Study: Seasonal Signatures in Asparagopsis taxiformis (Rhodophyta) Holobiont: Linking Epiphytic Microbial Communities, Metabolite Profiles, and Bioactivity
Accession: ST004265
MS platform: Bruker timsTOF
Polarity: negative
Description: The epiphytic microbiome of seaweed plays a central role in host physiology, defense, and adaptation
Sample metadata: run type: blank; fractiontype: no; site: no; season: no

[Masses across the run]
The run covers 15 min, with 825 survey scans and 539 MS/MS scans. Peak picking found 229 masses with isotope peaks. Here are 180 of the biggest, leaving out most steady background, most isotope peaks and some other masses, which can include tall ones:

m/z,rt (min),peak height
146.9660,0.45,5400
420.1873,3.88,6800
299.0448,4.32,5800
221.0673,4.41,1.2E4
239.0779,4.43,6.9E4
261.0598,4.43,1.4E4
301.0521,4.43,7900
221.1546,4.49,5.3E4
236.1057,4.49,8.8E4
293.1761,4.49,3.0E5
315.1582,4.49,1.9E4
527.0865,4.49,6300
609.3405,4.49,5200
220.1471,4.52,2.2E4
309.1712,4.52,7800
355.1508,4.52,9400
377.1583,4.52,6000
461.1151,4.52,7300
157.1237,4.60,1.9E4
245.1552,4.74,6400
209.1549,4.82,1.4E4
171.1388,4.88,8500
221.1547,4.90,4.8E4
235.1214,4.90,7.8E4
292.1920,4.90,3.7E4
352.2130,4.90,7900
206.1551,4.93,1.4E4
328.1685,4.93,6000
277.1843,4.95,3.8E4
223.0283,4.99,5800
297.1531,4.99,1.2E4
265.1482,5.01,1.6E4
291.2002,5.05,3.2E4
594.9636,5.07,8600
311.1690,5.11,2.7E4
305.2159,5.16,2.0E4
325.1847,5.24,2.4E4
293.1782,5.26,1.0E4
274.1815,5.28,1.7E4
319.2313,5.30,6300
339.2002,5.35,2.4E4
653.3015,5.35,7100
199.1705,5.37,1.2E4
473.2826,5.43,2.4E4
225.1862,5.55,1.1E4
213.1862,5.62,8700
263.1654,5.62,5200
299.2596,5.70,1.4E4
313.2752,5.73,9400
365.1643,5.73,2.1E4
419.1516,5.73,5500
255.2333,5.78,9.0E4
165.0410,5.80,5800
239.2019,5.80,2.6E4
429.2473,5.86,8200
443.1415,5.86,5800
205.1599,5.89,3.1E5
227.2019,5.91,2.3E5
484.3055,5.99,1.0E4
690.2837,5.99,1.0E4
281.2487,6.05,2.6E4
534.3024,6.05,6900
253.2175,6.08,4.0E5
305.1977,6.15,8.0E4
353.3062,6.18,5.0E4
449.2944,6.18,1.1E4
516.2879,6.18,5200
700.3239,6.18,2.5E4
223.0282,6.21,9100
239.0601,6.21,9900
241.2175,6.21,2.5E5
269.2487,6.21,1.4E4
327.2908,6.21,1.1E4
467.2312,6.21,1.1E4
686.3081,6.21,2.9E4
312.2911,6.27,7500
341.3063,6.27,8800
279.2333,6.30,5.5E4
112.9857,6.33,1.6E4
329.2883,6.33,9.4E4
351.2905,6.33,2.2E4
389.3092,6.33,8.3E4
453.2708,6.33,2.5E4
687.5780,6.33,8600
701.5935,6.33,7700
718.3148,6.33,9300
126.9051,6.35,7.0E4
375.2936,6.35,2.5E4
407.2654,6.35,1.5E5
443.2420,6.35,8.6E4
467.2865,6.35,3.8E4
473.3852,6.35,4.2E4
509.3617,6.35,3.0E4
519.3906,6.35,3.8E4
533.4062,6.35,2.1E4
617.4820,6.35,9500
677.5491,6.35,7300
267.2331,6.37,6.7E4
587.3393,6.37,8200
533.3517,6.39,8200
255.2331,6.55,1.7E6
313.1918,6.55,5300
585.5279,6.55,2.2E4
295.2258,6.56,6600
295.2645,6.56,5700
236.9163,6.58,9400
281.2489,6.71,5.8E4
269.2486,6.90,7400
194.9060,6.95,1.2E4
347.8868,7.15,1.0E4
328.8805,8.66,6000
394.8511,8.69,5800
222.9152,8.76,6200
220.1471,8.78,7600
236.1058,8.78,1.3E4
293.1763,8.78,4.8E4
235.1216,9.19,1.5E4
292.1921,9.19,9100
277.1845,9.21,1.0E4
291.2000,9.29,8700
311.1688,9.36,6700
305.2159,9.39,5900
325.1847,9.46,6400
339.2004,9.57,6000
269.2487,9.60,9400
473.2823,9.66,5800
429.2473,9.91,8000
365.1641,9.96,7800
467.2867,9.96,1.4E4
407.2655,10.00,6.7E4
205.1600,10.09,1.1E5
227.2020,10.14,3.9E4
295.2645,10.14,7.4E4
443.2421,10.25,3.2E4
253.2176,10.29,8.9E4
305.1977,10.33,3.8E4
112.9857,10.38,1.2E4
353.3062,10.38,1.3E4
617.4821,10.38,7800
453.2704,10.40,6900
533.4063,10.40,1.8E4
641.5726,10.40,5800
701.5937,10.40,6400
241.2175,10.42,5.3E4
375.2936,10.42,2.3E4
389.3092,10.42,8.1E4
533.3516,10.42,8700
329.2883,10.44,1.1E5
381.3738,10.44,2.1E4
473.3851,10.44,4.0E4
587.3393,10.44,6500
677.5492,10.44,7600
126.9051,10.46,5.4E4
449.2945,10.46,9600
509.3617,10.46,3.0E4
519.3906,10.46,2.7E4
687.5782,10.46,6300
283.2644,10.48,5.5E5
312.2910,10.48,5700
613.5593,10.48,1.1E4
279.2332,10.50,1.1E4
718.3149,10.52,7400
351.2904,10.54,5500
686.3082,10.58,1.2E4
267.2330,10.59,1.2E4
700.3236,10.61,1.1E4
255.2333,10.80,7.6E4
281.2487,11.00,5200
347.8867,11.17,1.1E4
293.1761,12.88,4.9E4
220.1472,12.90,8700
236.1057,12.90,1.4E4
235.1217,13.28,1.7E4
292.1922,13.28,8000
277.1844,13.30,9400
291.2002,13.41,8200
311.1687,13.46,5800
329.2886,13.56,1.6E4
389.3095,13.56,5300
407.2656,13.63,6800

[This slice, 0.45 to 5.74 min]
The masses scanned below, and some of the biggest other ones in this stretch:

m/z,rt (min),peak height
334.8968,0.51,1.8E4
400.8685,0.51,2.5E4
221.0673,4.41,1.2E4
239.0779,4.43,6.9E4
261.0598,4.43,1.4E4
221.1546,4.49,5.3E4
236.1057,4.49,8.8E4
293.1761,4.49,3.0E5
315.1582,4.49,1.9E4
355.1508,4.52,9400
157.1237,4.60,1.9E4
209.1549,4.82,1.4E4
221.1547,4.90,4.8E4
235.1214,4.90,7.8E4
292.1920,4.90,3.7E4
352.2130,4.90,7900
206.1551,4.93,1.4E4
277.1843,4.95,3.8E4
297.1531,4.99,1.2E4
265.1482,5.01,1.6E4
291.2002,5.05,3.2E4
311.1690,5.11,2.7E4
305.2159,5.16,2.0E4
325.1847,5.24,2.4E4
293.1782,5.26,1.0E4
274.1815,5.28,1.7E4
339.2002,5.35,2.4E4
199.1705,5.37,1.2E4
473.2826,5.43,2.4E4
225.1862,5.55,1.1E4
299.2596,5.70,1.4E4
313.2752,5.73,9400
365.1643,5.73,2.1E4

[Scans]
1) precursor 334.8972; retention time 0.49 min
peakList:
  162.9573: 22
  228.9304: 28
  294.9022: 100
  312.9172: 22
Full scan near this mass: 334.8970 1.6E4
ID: Likely inorganic or metal-containing ion. This scan alone may not settle the call. Confidence 0.78.

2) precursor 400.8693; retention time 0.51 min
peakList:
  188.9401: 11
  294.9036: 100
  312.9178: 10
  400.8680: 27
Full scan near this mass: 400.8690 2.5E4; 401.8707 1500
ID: Likely inorganic or metal-containing ion. Confidence 0.80.

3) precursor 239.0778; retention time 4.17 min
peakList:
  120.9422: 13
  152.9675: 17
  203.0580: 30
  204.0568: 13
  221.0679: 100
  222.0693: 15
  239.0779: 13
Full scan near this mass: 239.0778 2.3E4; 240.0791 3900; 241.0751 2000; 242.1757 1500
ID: Precursor loses H2O to 221.0679. Tentative formulas, best first: C9H11N4O4-, score 0.14.

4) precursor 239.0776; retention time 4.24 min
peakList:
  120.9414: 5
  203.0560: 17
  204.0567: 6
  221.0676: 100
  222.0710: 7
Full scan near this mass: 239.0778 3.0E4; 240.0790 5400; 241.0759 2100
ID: Precursor loses H2O to 221.0676, 2 H2O to 203.0560.

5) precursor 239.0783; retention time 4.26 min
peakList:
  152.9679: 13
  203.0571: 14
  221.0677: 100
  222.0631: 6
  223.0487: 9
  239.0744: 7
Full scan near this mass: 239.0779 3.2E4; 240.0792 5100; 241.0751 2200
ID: Precursor loses H2O to 221.0677, 2 H2O to 203.0571. Tentative formulas, best first: C9H11N4O4-, score 0.18; C9H19O3S2-, score 0.12.

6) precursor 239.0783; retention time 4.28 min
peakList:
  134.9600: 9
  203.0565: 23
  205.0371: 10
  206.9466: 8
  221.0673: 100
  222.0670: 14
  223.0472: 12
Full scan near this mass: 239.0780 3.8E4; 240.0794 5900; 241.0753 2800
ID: Precursor loses H2O to 221.0673, 2 H2O to 203.0565. Tentative formulas, best first: C9H19O3S2-, score 0.51; C9H11N4O4-, score 0.14. The first would be C9H20O3S2 as [M-H]-. If C9H19O3S2-: fragment formulas: 223.0472 C8H15O3S2-, 221.0673 C9H17O2S2-, 205.0371 C8H13O2S2-, 203.0565 C9H15OS2-.

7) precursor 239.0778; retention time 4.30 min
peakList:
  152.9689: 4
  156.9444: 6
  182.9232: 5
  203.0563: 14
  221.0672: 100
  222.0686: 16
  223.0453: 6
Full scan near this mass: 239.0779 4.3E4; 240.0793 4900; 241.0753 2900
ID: Precursor loses H2O to 221.0672, 2 H2O to 203.0563.

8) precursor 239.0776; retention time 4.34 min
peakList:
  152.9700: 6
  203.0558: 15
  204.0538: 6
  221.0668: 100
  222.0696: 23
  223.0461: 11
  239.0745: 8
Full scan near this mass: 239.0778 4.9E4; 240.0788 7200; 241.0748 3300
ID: Precursor loses H2O to 221.0668, 2 H2O to 203.0558.

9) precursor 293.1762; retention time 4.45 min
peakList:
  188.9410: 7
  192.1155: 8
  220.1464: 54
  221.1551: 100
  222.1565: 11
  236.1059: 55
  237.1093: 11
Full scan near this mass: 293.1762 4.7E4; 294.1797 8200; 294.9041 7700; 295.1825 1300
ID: Ion formula C17H25O4-; adduct and structure open. Confidence 1.00.
Assigned peaks: 220.1464: C14H20O2-•; 221.1551: C14H21O2- (loss of C3H4O2); 236.1059: C13H16O4-•

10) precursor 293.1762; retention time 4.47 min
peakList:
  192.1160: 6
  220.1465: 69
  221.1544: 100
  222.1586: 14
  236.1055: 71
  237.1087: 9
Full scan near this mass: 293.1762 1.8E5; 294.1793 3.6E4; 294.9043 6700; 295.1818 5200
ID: Ion formula C17H25O4-; adduct and structure open. Confidence 1.00. Class: Prenol lipids.
Assigned peaks: 220.1465: C14H20O2-•; 221.1544: C14H21O2- (loss of C3H4O2); 236.1055: C13H16O4-•

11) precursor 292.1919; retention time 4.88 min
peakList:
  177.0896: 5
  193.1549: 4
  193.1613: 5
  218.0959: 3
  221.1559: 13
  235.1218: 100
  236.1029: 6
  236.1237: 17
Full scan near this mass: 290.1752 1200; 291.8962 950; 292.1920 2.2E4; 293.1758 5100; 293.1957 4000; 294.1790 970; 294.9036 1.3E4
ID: Likely formula C17H27NO3 ([M-H]-, ion C17H26NO3-). Confidence 0.97.
Assigned peaks: 235.1218: C13H17NO3-•

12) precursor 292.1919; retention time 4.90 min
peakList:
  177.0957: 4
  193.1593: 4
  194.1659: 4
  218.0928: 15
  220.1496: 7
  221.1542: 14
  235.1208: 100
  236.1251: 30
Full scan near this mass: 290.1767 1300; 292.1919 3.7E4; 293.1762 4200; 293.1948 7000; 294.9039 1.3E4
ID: Likely formula C17H27NO3 ([M-H]-, ion C17H26NO3-). Confidence 0.97.
Assigned peaks: 193.1593: C13H21O- (loss of C4H5NO2); 221.1542: C14H21O2- (loss of C3H5NO); 235.1208: C13H17NO3-•

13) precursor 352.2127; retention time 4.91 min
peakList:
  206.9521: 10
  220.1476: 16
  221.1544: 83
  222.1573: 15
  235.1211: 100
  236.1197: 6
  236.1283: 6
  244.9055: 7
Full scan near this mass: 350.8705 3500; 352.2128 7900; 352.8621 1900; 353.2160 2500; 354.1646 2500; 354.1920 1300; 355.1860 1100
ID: Elutes with scan 11, and the two masses fit one molecule, C17H27NO3, as [M-H]- there and [M+CH3COO]- here. The ion is then C19H30NO5-.
Assigned peaks: 220.1476: C14H20O2-•; 221.1544: C14H21O2-; 235.1211: C13H17NO3-•

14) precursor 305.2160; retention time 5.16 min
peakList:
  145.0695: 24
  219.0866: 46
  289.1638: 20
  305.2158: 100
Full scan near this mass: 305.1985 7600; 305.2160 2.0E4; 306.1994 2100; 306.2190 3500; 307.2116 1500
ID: Ion formula probably C16H33O3S-.

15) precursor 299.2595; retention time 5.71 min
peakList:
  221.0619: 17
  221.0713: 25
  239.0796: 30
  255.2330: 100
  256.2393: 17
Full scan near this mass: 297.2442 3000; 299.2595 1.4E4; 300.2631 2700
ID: Ion formula C18H35O3-; adduct and structure open. Confidence 0.99.
Assigned peaks: 255.2330: C16H31O2- (loss of C2H4O)

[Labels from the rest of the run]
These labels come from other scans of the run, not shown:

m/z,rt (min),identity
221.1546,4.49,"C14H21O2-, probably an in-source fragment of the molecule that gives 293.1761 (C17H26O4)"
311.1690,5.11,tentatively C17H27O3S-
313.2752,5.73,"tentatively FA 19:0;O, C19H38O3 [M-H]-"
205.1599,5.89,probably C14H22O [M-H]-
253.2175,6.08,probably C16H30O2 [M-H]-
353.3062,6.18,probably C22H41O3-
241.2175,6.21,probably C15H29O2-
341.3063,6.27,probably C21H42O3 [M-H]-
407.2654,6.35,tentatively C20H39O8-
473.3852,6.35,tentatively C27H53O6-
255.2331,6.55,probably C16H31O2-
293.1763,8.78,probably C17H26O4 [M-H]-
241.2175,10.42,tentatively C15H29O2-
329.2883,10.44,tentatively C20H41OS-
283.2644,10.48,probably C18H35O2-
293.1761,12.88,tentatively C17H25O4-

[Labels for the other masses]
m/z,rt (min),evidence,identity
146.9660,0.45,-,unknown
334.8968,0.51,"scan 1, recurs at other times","probably an inorganic or metal-containing ion (perhaps background, or a peak's tail)"
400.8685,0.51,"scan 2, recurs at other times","probably an inorganic or metal-containing ion (perhaps background, or a peak's tail)"
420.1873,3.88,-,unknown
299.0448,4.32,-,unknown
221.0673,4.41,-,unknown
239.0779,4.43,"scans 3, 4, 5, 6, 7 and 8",unknown
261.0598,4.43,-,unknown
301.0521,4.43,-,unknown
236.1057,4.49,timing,probably an in-source fragment of the molecule that gives 293.1761 (C17H26O4)
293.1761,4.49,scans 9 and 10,"C17H25O4-, which with 315.1582, 609.3405, 220.1471, 221.1546 and 236.1057 fits [M-H]- of C17H26O4"
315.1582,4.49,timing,probably [M+Na-2H]- of the molecule that gives 293.1761 (C17H26O4)
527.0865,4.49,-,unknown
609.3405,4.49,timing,probably [2M+Na-2H]- of the molecule that gives 293.1761 (C17H26O4)
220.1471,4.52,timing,probably an in-source fragment of the molecule that gives 293.1761 (C17H26O4)
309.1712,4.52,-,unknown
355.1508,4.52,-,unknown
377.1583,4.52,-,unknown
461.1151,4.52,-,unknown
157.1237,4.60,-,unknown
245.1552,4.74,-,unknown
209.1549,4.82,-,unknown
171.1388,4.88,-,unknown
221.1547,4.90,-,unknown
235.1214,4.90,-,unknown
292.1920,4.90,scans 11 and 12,probably C17H27NO3 [M-H]-
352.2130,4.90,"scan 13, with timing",probably [M+CH3COO]- of the molecule that gives 292.1920 (C17H27NO3)
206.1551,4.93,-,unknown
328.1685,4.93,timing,probably [M+Cl]- of the molecule that gives 292.1920 (C17H27NO3)
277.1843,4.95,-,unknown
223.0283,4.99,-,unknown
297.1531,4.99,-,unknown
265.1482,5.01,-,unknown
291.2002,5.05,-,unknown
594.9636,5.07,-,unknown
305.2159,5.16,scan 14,tentatively C16H33O3S-
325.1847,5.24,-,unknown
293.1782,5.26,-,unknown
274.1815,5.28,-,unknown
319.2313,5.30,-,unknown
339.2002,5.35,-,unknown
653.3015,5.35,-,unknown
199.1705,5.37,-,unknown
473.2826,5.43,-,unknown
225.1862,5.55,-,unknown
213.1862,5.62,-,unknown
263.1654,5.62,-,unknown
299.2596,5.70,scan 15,C18H35O3-
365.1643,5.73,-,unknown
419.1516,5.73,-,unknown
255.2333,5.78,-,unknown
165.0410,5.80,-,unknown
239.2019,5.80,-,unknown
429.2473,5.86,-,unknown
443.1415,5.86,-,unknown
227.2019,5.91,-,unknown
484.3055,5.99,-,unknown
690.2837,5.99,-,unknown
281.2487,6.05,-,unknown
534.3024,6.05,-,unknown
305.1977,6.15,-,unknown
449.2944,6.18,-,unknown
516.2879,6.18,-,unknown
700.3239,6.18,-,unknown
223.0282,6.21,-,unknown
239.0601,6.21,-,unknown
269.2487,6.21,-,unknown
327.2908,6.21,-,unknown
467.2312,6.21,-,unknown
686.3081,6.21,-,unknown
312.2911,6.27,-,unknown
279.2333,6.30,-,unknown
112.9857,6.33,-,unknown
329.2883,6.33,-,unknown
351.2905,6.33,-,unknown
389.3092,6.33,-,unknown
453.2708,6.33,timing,probably [M+HCOO]- of the molecule that gives 407.2654 (tentatively C20H40O8)
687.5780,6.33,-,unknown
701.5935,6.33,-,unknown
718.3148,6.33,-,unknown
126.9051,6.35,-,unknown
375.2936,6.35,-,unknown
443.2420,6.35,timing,probably [M+Cl]- of the molecule that gives 407.2654 (tentatively C20H40O8)
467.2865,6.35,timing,probably [M+CH3COO]- of the molecule that gives 407.2654 (tentatively C20H40O8)
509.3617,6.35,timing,probably [M+Cl]- of the molecule that gives 473.3852 (tentatively C27H54O6)
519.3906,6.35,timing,probably [M+HCOO]- of the molecule that gives 473.3852 (tentatively C27H54O6)
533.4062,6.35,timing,probably [M+CH3COO]- of the molecule that gives 473.3852 (tentatively C27H54O6)
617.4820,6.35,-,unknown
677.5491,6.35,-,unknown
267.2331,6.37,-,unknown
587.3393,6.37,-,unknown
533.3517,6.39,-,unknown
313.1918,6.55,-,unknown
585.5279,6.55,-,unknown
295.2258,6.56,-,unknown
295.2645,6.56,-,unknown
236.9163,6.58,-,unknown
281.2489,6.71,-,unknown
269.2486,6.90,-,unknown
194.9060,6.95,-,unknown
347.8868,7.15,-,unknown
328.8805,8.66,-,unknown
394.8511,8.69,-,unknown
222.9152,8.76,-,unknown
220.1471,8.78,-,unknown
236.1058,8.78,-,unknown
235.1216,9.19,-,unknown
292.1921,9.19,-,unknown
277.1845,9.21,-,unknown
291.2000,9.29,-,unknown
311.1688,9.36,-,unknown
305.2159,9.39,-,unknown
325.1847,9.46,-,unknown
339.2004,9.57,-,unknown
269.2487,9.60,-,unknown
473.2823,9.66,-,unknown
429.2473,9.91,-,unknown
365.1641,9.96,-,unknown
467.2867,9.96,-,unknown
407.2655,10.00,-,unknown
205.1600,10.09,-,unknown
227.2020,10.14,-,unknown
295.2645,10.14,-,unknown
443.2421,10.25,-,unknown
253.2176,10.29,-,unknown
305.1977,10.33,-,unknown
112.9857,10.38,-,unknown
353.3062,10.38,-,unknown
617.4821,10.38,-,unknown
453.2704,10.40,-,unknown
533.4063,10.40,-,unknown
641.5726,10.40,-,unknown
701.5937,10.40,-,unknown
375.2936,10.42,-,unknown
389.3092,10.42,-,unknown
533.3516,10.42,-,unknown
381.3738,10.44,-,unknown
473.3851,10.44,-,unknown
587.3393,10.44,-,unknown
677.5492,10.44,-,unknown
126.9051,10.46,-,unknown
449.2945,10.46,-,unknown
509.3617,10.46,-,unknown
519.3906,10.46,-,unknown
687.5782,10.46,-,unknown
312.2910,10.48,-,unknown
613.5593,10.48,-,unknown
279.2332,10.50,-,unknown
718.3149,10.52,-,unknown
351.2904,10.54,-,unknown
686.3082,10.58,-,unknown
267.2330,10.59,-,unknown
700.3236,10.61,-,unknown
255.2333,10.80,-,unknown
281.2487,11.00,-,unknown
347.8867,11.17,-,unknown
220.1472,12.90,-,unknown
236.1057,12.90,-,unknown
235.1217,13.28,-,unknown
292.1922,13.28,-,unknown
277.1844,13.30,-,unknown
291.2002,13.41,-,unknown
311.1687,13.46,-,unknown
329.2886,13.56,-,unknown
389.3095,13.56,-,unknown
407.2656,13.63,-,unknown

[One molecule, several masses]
- At 4.49 min, 6 masses probably come from one molecule, C17H26O4: 293.1761 [M-H]-, 315.1582 [M+Na-2H]-, 609.3405 [2M+Na-2H]-, 220.1471 fragment, 221.1546 fragment and 236.1057 fragment.
- At 4.90 min, 3 masses probably come from one molecule, C17H27NO3: 292.1920 [M-H]-, 352.2130 [M+CH3COO]- and 328.1685 [M+Cl]-.
- At 6.35 min, 4 masses probably come from one molecule, C20H40O8: 407.2654 [M-H]-, 453.2708 [M+HCOO]-, 467.2865 [M+CH3COO]- and 443.2420 [M+Cl]-.
- At 6.35 min, 4 masses probably come from one molecule, C27H54O6: 473.3852 [M-H]-, 519.3906 [M+HCOO]-, 533.4062 [M+CH3COO]- and 509.3617 [M+Cl]-.